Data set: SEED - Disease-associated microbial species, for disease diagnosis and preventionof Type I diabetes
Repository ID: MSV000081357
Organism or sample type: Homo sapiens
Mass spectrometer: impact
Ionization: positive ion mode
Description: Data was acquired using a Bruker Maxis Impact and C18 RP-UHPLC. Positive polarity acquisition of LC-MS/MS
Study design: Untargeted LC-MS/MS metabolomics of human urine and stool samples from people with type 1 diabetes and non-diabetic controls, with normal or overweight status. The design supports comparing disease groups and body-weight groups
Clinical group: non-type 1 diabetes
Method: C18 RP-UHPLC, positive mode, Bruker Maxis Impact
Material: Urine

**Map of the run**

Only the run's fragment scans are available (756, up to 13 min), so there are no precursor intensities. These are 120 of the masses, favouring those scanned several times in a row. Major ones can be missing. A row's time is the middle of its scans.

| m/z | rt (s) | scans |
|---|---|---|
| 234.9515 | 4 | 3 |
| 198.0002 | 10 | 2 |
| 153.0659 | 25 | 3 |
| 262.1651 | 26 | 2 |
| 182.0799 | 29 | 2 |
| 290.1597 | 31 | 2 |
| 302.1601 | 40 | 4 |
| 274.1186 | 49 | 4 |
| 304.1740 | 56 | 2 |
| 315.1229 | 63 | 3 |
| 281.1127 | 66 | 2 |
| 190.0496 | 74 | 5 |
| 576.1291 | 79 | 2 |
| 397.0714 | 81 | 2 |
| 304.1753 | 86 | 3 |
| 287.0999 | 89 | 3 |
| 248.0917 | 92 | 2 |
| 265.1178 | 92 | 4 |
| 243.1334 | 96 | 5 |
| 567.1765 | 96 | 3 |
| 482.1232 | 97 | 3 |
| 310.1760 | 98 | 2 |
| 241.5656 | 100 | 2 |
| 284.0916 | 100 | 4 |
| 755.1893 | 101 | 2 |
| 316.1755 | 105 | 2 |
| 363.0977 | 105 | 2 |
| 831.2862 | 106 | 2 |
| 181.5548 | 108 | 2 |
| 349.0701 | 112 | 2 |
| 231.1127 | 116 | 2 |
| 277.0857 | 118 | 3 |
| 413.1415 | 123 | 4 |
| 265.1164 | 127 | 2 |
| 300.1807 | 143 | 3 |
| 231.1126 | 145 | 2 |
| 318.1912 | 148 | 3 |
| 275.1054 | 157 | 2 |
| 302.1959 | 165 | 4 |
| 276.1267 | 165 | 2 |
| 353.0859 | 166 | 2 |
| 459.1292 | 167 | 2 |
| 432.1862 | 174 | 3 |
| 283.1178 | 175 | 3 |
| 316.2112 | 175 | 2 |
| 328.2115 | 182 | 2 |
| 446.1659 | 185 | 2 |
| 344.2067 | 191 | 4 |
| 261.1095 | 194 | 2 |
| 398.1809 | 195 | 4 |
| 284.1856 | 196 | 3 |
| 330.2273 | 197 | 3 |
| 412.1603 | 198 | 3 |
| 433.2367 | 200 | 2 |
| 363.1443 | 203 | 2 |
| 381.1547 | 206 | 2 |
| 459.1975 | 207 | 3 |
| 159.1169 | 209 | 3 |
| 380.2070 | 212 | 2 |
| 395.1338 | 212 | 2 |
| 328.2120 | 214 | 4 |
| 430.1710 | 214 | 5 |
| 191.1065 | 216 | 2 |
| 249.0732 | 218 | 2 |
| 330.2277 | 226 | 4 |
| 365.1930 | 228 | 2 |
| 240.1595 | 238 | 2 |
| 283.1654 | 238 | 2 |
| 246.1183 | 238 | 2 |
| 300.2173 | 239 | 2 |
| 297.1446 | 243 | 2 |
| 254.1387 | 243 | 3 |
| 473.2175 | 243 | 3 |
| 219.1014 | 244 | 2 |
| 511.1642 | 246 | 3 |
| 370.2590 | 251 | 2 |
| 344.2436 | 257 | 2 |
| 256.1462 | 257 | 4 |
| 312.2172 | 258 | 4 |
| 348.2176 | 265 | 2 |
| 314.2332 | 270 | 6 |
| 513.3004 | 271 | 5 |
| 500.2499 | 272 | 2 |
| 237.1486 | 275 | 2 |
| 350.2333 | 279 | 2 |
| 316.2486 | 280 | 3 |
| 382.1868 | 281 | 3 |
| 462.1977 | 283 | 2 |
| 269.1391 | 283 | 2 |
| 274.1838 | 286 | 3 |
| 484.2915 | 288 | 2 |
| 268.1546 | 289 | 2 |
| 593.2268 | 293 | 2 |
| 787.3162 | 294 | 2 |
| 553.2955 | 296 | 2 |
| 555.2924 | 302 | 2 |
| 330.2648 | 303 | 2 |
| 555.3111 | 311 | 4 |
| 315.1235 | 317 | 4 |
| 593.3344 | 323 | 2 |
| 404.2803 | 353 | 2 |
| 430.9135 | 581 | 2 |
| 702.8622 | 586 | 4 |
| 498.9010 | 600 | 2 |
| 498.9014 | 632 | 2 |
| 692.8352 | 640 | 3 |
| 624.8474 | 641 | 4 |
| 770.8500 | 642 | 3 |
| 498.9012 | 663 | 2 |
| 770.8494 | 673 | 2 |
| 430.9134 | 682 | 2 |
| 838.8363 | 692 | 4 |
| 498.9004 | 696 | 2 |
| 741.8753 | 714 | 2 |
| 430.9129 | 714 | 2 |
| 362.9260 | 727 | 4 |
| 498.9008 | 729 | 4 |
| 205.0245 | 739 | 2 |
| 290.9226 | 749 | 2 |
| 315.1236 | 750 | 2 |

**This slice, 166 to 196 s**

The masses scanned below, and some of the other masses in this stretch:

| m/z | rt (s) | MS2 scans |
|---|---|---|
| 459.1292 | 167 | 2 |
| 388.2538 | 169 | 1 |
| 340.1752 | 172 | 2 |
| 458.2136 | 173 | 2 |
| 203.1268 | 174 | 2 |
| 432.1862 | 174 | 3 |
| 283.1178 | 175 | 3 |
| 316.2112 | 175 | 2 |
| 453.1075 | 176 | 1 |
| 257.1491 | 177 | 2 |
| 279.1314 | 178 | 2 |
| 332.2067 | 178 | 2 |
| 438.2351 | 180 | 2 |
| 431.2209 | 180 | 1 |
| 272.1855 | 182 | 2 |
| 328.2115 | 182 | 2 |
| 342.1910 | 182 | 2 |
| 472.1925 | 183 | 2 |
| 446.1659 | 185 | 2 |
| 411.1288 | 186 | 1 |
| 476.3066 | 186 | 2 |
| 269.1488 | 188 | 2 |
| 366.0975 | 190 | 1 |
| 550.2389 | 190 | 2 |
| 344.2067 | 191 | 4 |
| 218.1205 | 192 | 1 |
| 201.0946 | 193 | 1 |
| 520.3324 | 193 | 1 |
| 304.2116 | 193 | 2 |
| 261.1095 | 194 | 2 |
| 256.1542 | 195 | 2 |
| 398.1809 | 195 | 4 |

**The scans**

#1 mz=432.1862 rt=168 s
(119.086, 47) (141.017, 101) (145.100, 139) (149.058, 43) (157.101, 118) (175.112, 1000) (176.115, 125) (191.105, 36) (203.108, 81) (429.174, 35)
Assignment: C19H30NO10+; most likely C19H26O10 as [M+NH4]+. No structure assigned. Estimated probability 0.94.
Peaks: 203.108 C13H15O2+; 175.112 C12H15O+; 157.101 C12H13+; 141.017 C6H5O4+; 119.086 C9H11+

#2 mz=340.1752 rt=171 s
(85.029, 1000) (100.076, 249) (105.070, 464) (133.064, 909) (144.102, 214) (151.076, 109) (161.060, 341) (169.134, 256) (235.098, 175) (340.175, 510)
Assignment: Tentatively the lipid CAR 10:4;O2 (C17H25NO6, [M+H]+). Estimated probability 0.51.
Peaks: 340.175 precursor; 235.098 C13H15O4+; 161.060 C10H9O2+; 151.076 C9H11O2+; 144.102 C7H14NO2+; 133.064 C9H9O+; 105.070 C8H9+; 100.076 C5H10NO+; 85.029 C4H5O2+

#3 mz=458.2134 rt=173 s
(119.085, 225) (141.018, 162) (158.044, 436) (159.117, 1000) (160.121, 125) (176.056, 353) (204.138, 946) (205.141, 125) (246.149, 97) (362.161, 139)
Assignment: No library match. No formula scored well. By mass alone: 159.117 C12H15+, 119.085 C9H11+.

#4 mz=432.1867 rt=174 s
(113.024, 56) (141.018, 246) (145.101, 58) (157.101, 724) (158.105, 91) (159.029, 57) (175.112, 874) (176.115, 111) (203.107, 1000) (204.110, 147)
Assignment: C19H30NO10+; most likely C19H26O10 as [M+NH4]+. No structure assigned. Estimated probability 0.96.
Peaks: 203.107 C13H15O2+; 175.112 C12H15O+; 159.029 C6H7O5+; 157.101 C12H13+; 145.101 C11H13+; 141.018 C6H5O4+; 113.024 C5H5O3+

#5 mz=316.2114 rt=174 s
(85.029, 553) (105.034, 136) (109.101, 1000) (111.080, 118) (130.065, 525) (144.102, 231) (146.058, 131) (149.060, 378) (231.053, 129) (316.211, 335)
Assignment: Level 3: CAR 9:1;O | C16H29NO5 | [M+H]+.
Peaks: 316.211 precursor; 149.060 C9H9O2+; 144.102 C7H14NO2+; 130.065 C9H8N+; 111.080 C7H11O+; 109.101 C8H13+; 105.034 C7H5O+; 85.029 C4H5O2+

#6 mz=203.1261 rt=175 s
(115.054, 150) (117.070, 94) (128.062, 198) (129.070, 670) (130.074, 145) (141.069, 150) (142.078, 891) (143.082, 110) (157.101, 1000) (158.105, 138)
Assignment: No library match. No formula scored well.

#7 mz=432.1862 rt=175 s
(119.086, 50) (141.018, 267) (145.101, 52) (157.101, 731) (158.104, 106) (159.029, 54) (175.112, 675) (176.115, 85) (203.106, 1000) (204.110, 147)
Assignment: C19H30NO10+; most likely C19H26O10 as [M+NH4]+. No structure assigned. Estimated probability 0.96.
Peaks: 203.106 C13H15O2+; 175.112 C12H15O+; 159.029 C6H7O5+; 157.101 C12H13+; 145.101 C11H13+; 141.018 C6H5O4+; 119.086 C9H11+

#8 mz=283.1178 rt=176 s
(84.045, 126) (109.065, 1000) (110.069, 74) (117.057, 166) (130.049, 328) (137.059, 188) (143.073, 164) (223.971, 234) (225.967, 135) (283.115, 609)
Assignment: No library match. No formula scored well. Neutral losses: C6H10O4 to 137.059. By mass alone: 130.049 C5H8NO3+, 109.065 C7H9O+, 84.045 C4H6NO+.

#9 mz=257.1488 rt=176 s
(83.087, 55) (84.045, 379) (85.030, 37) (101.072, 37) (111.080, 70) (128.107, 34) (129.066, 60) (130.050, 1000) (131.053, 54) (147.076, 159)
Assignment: C12H21N2O4+; most likely C12H20N2O4 as [M+H]+. No structure assigned. Estimated probability 0.72.
Structure candidates for C12H20N2O4 [M+H]+, most likely first: 0.17 N(2)-[(2E)-3-methylhex-2-enoyl]-glutamine, CCCC(C)=CC(=O)NC(CCC(N)=O)C(=O)O; 0.06 5-amino-2-(hept-2-enoylamino)-5-oxopentanoic acid, CCCCC=CC(=O)NC(CCC(N)=O)C(=O)O (in silico); 0.77 something else
Peaks: 147.076 C5H11N2O3+; 130.050 C5H8NO3+; 129.066 C5H9N2O2+; 111.080 C7H11O+; 84.045 C4H6NO+

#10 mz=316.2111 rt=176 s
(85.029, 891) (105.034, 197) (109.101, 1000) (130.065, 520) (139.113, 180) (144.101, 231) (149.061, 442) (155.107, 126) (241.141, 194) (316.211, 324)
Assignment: Lipid: CAR 9:1;O (C16H29NO5, [M+H]+).
Peaks: 316.211 precursor; 155.107 C9H15O2+; 144.101 C7H14NO2+; 139.113 C9H15O+; 130.065 C9H8N+; 109.101 C8H13+; 105.034 C7H5O+; 85.029 C4H5O2+

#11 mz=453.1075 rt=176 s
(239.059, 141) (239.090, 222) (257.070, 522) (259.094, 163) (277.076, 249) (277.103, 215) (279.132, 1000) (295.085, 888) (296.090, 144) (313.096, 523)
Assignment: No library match. No formula scored well. Neutral losses: C6H8O6 to 277.076.

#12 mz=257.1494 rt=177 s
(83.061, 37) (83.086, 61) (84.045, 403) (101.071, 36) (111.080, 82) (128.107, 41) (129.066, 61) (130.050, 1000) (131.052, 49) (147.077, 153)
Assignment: C12H21N2O4+; most likely C12H20N2O4 as [M+H]+. No structure assigned. Estimated probability 0.73. Likely class: Carboxylic acids and derivatives.
Structure candidates for C12H20N2O4 [M+H]+, most likely first: 0.17 N(2)-[(2E)-3-methylhex-2-enoyl]-glutamine, CCCC(C)=CC(=O)NC(CCC(N)=O)C(=O)O; 0.06 5-amino-2-(hept-2-enoylamino)-5-oxopentanoic acid, CCCCC=CC(=O)NC(CCC(N)=O)C(=O)O (in silico); 0.77 something else
Peaks: 147.077 C5H11N2O3+; 130.050 C5H8NO3+; 129.066 C5H9N2O2+; 128.107 C7H14NO+; 111.080 C7H11O+; 84.045 C4H6NO+; 83.086 C6H11+

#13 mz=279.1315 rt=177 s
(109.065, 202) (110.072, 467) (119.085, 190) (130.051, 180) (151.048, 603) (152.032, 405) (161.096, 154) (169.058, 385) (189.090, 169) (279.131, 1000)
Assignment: Appears at about the same time as scan 9, and the two masses fit one molecule, C12H20N2O4, as [M+H]+ there and [M+Na]+ here. So this ion is probably C12H20N2NaO4+.
Structure candidates for C12H20N2O4 [M+Na]+, most likely first: 0.11 C=CCCCCC(=O)NC(CCC(N)=O)C(=O)O (in silico); 0.10 N(2)-[(2E)-3-methylhex-2-enoyl]-glutamine, CCCC(C)=CC(=O)NC(CCC(N)=O)C(=O)O; 0.79 something else
Peaks: 279.131 precursor; 189.090 C12H13O2+; 169.058 C5H10N2NaO3+; 161.096 C11H13O+; 152.032 C5H7NNaO3+; 151.048 C5H8N2NaO2+; 130.051 C5H8NO3+; 119.085 C9H11+; 109.065 C7H9O+

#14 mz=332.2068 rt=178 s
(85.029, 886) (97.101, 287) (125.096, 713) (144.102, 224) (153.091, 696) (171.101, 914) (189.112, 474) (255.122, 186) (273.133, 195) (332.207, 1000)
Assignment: acylcarnitine; CAR 9:1;O2; C16H29NO6; [M+H]+.
Peaks: 332.207 precursor; 273.133 C13H21O6+ loss of C3H9N; 255.122 C13H19O5+; 189.112 C9H17O4+; 171.101 C9H15O3+; 153.091 C9H13O2+; 144.102 C7H14NO2+; 125.096 C8H13O+; 97.101 C7H13+; 85.029 C4H5O2+

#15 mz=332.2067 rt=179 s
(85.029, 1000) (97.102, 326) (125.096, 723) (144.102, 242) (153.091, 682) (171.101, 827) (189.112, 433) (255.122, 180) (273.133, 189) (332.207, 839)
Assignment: acylcarnitine; CAR 9:1;O2; C16H29NO6; [M+H]+. The places of the oxygens and of any double bond are not determined.
Peaks: 332.207 precursor; 273.133 C13H21O6+ loss of C3H9N; 255.122 C13H19O5+; 189.112 C9H17O4+; 171.101 C9H15O3+; 153.091 C9H13O2+; 144.102 C7H14NO2+; 125.096 C8H13O+; 97.102 C7H13+; 85.029 C4H5O2+

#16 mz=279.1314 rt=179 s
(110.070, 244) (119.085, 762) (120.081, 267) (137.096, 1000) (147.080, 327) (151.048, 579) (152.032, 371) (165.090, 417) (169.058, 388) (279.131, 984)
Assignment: Elutes with scan 9, and the two masses fit one molecule, C12H20N2O4, as [M+H]+ there and [M+Na]+ here. So this ion is probably C12H20N2NaO4+.
Structure candidates for C12H20N2O4 [M+Na]+, most likely first: 0.10 C=CCCCCC(=O)NC(CCC(N)=O)C(=O)O (in silico); 0.09 N(2)-[(2E)-3-methylhex-2-enoyl]-glutamine, CCCC(C)=CC(=O)NC(CCC(N)=O)C(=O)O; 0.81 something else
Peaks: 279.131 precursor; 169.058 C5H10N2NaO3+; 165.090 C10H13O2+; 152.032 C5H7NNaO3+; 151.048 C5H8N2NaO2+; 147.080 C10H11O+; 137.096 C9H13O+; 120.081 C8H10N+; 119.085 C9H11+

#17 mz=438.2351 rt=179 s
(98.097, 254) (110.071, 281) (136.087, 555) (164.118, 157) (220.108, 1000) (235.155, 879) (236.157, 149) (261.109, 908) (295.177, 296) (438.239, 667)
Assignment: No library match. No formula scored well. Neutral losses: C8H13NO5 to 235.155. By mass alone: 136.087 C7H10N3+, 110.071 C5H8N3+, 98.097 C6H12N+. Commonly read as 110.071 (histidine immonium), though other structures fit.

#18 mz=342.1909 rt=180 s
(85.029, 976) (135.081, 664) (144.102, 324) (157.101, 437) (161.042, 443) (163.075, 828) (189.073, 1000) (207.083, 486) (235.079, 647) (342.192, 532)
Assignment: CAR 10:3;O2, C17H27NO6, [M+H]+; acylcarnitine by its class-specific fragments.
Peaks: 342.192 precursor; 163.075 C10H11O2+; 157.101 C12H13+; 144.102 C7H14NO2+; 135.081 C9H11O+; 85.029 C4H5O2+

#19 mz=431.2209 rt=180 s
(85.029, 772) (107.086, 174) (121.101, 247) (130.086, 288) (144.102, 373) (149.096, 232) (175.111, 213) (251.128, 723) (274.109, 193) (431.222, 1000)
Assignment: Ion formula probably C20H35N2O6S+. Estimated probability 0.59.
Peaks: 431.222 precursor; 251.128 C14H19O4+; 175.111 C12H15O+; 149.096 C10H13O+; 144.102 C7H14NO2+; 130.086 C6H12NO2+; 121.101 C9H13+; 107.086 C8H11+; 85.029 C4H5O2+

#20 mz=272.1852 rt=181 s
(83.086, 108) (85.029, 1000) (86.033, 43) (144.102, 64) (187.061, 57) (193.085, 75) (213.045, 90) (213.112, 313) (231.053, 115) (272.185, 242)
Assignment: acylcarnitine; CAR 7:1; C14H25NO4; [M+H]+.
Peaks: 272.185 precursor; 213.112 C11H17O4+ loss of C3H9N; 144.102 C7H14NO2+; 85.029 C4H5O2+; 83.086 C6H11+

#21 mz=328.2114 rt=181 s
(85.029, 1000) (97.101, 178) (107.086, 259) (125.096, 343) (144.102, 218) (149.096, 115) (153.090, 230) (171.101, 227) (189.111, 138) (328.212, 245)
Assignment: [M+H]+ of CAR 10:2;O, C17H29NO5 (rule-based lipid annotation).
Peaks: 328.212 precursor; 189.111 C9H17O4+; 171.101 C9H15O3+; 153.090 C9H13O2+; 149.096 C10H13O+; 144.102 C7H14NO2+; 125.096 C8H13O+; 107.086 C8H11+; 97.101 C7H13+; 85.029 C4H5O2+

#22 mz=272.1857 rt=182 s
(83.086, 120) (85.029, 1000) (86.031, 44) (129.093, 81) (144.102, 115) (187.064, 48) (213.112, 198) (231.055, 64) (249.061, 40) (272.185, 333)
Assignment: Level 3: CAR 7:1 | C14H25NO4 | [M+H]+.
Peaks: 272.185 precursor; 213.112 C11H17O4+ loss of C3H9N; 144.102 C7H14NO2+; 85.029 C4H5O2+; 83.086 C6H11+

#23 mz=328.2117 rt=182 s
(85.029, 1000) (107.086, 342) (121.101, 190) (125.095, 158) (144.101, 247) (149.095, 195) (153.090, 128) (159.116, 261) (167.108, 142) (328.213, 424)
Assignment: Lipid: CAR 10:2;O (C17H29NO5, [M+H]+).
Peaks: 328.213 precursor; 167.108 C10H15O2+; 159.116 C12H15+; 149.095 C10H13O+; 144.101 C7H14NO2+; 125.095 C8H13O+; 121.101 C9H13+; 107.086 C8H11+; 85.029 C4H5O2+

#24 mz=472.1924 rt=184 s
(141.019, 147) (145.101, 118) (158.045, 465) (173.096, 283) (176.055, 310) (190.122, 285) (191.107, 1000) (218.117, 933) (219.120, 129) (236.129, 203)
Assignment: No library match. Tentative formulas, best first: C20H30N3O10+ 0.34. By mass alone: 145.101 C11H13+, 141.019 C6H5O4+.

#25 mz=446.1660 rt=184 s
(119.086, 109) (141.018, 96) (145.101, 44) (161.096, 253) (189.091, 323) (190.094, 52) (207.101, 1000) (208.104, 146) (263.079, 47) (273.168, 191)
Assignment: C19H28NO11+; most likely C19H24O11 as [M+NH4]+. No structure assigned. Estimated probability 0.93.
Peaks: 207.101 C12H15O3+; 189.091 C12H13O2+; 161.096 C11H13O+; 145.101 C11H13+; 141.018 C6H5O4+; 119.086 C9H11+

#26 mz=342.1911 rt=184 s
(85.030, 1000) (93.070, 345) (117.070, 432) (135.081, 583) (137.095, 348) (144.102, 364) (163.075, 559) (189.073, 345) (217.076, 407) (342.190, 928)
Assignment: CAR 10:3;O2, C17H27NO6, [M+H]+; acylcarnitine by its class-specific fragments.
Peaks: 342.190 precursor; 163.075 C10H11O2+; 144.102 C7H14NO2+; 135.081 C9H11O+; 117.070 C9H9+; 93.070 C7H9+

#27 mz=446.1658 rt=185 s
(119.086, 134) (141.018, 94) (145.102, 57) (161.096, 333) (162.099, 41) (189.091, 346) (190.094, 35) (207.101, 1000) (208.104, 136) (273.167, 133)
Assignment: C19H28NO11+; most likely C19H24O11 as [M+NH4]+. No structure assigned. Estimated probability 0.93.
Peaks: 207.101 C12H15O3+; 189.091 C12H13O2+; 161.096 C11H13O+; 145.102 C11H13+; 141.018 C6H5O4+; 119.086 C9H11+

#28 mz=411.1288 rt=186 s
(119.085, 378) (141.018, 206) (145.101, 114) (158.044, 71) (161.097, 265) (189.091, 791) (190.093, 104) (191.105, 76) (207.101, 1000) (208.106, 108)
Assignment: Appears at about the same time as scan 25, and together they fit one molecule, C19H24O11, as [M+NH4]+ there and [M+H-H2O]+ here. So this ion is probably C19H23O10+.
Peaks: 207.101 C12H15O3+; 189.091 C12H13O2+; 161.097 C11H13O+; 145.101 C11H13+; 141.018 C6H5O4+; 119.085 C9H11+

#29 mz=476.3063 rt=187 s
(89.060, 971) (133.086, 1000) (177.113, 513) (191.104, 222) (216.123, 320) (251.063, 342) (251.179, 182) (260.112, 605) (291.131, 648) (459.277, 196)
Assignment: The ion is C20H46NO11+. Estimated probability 0.97. Likely class: Organooxygen compounds.
Peaks: 260.112 C11H18NO6+; 251.179 C19H23+; 216.123 C10H18NO4+; 177.113 C8H17O4+; 133.086 C6H13O3+; 89.060 C4H9O2+

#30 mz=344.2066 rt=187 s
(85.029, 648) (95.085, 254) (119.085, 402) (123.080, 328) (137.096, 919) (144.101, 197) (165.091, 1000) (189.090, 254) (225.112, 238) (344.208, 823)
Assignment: acylcarnitine; CAR 10:2;O2; C17H29NO6; [M+H]+.
Peaks: 344.208 precursor; 225.112 C12H17O4+; 165.091 C10H13O2+; 144.101 C7H14NO2+; 137.096 C9H13O+; 123.080 C8H11O+; 119.085 C9H11+; 95.085 C7H11+; 85.029 C4H5O2+

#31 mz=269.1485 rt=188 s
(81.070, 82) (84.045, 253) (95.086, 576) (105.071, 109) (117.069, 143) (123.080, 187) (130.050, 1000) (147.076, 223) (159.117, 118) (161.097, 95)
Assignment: C13H21N2O4+; most likely C13H20N2O4 as [M+H]+. No structure assigned. Estimated probability 0.71. Likely class: Carboxylic acids and derivatives.
Peaks: 161.097 C11H13O+; 159.117 C12H15+; 147.076 C5H11N2O3+; 130.050 C5H8NO3+; 123.080 C8H11O+; 117.069 C9H9+; 105.071 C8H9+; 95.086 C7H11+; 84.045 C4H6NO+; 81.070 C6H9+

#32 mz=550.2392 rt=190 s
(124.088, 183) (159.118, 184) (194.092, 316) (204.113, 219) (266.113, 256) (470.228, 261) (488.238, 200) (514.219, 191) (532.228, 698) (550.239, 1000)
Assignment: Level 4: C28H29F2N7O3 | [M+H]+.
Peaks: 550.239 precursor; 532.228 C28H28F2N7O2+ loss of H2O; 514.219 C28H26F2N7O+ loss of 2 H2O; 488.238 C27H28F2N7+ loss of CH2O3; 266.113 C10H14N6O3+•; 204.113 C11H14N3O+; 194.092 C9H12N3O2+; 159.118 C9H16FO+; 124.088 C3H11FN3O+

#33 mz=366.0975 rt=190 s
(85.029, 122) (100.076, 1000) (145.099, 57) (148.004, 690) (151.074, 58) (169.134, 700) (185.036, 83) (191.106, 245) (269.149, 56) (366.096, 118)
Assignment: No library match. No formula scored well. By mass alone: 169.134 C9H17N2O+, 85.029 C4H5O2+.

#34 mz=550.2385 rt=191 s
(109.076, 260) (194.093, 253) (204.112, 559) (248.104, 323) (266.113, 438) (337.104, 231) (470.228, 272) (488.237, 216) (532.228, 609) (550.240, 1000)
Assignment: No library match. No formula scored well. Neutral losses: H2O to 532.228. By mass alone: 109.076 C6H9N2+.

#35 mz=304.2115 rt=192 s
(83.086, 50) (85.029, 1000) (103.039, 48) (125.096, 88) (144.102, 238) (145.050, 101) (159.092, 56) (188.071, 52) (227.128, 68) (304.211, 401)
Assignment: acylcarnitine; CAR 8:0;O; C15H29NO5; [M+H]+.
Peaks: 304.211 precursor; 227.128 C12H19O4+; 145.050 C6H9O4+; 144.102 C7H14NO2+; 125.096 C8H13O+; 103.039 C4H7O3+; 85.029 C4H5O2+; 83.086 C6H11+

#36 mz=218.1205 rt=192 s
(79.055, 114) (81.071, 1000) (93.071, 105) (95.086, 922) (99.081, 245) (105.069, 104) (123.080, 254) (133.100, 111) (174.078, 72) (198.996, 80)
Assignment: The ion is C10H20NO2S+. Estimated probability 0.96.
Peaks: 133.100 C10H13+; 123.080 C8H11O+; 105.069 C8H9+; 99.081 C6H11O+; 95.086 C7H11+; 93.071 C7H9+; 79.055 C6H7+

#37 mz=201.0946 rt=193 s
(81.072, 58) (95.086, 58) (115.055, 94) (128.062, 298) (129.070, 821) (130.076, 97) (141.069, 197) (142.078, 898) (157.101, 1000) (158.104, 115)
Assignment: The ion is C10H17O2S+. Another ion of the same compound would help confirm this.

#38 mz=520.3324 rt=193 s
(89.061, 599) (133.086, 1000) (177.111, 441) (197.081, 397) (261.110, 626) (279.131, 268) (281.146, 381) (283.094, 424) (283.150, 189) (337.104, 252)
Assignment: The ion is C22H50NO12+. A better scan would help confirm this. Estimated probability 0.97.
Peaks: 197.081 C10H13O4+; 177.111 C8H17O4+; 133.086 C6H13O3+; 89.061 C4H9O2+

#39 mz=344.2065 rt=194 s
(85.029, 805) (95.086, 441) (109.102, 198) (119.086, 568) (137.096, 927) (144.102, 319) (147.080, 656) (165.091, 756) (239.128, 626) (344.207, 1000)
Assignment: CAR 10:2;O2, C17H29NO6, [M+H]+; acylcarnitine by its class-specific fragments. The places of the oxygens and of any double bond are not determined.
Peaks: 344.207 precursor; 239.128 C13H19O4+; 165.091 C10H13O2+; 147.080 C10H11O+; 144.102 C7H14NO2+; 137.096 C9H13O+; 119.086 C9H11+; 109.102 C8H13+; 95.086 C7H11+; 85.029 C4H5O2+

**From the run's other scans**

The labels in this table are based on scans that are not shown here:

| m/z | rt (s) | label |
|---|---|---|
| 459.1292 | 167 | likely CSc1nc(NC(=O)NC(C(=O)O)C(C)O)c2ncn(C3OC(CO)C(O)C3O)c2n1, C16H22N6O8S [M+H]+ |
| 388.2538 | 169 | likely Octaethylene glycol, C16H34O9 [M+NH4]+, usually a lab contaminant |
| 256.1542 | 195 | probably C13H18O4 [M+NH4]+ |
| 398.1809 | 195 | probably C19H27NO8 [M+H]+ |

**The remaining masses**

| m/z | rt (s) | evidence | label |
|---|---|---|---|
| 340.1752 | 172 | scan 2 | tentatively CAR 10:4;O2, C17H25NO6 [M+H]+ |
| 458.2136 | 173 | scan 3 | unlabelled |
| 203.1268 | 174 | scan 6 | unlabelled |
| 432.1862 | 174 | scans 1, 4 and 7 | probably C19H26O10 [M+NH4]+ |
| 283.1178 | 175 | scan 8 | unlabelled |
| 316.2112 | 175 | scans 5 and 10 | CAR 9:1;O, C16H29NO5 [M+H]+ |
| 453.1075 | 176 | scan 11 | unlabelled |
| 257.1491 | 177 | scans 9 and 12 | probably C12H20N2O4 [M+H]+ |
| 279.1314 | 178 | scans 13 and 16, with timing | probably [M+Na]+ of the molecule that gives 257.1491 (C12H20N2O4) |
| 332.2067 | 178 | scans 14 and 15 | CAR 9:1;O2, C16H29NO6 [M+H]+ |
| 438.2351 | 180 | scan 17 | unlabelled |
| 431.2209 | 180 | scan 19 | tentatively C20H35N2O6S+ |
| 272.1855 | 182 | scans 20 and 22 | CAR 7:1, C14H25NO4 [M+H]+ |
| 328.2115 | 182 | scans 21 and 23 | CAR 10:2;O, C17H29NO5 [M+H]+ |
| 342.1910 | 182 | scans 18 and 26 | CAR 10:3;O2, C17H27NO6 [M+H]+ |
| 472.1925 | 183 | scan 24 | unlabelled |
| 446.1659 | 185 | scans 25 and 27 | probably C19H24O11 [M+NH4]+ |
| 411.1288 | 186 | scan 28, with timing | probably [M+H-H2O]+ of the molecule that gives 446.1659 (C19H24O11) |
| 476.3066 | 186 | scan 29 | C20H46NO11+ |
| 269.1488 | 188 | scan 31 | probably C13H20N2O4 [M+H]+ |
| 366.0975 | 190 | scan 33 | unlabelled |
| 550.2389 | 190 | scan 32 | probably C28H29F2N7O3 [M+H]+ |
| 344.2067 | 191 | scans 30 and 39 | CAR 10:2;O2, C17H29NO6 [M+H]+ |
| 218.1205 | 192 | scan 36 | C10H20NO2S+ |
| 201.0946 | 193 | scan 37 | probably C10H17O2S+ |
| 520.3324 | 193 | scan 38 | probably C22H50NO12+ |
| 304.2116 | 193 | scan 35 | CAR 8:0;O, C15H29NO5 [M+H]+ |
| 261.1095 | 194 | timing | probably [M+Na]+ of the molecule that gives 256.1542 (C13H18O4) |

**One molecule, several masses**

- At 177 s, 2 masses probably come from one molecule, C12H20N2O4: 257.1491 [M+H]+ and 279.1314 [M+Na]+.
- At 185 s, 2 masses probably come from one molecule, C19H24O11: 446.1659 [M+NH4]+ and 411.1288 [M+H-H2O]+.
- At 195 s, 2 masses probably come from one molecule, C13H18O4: 256.1542 [M+NH4]+ and 261.1095 [M+Na]+.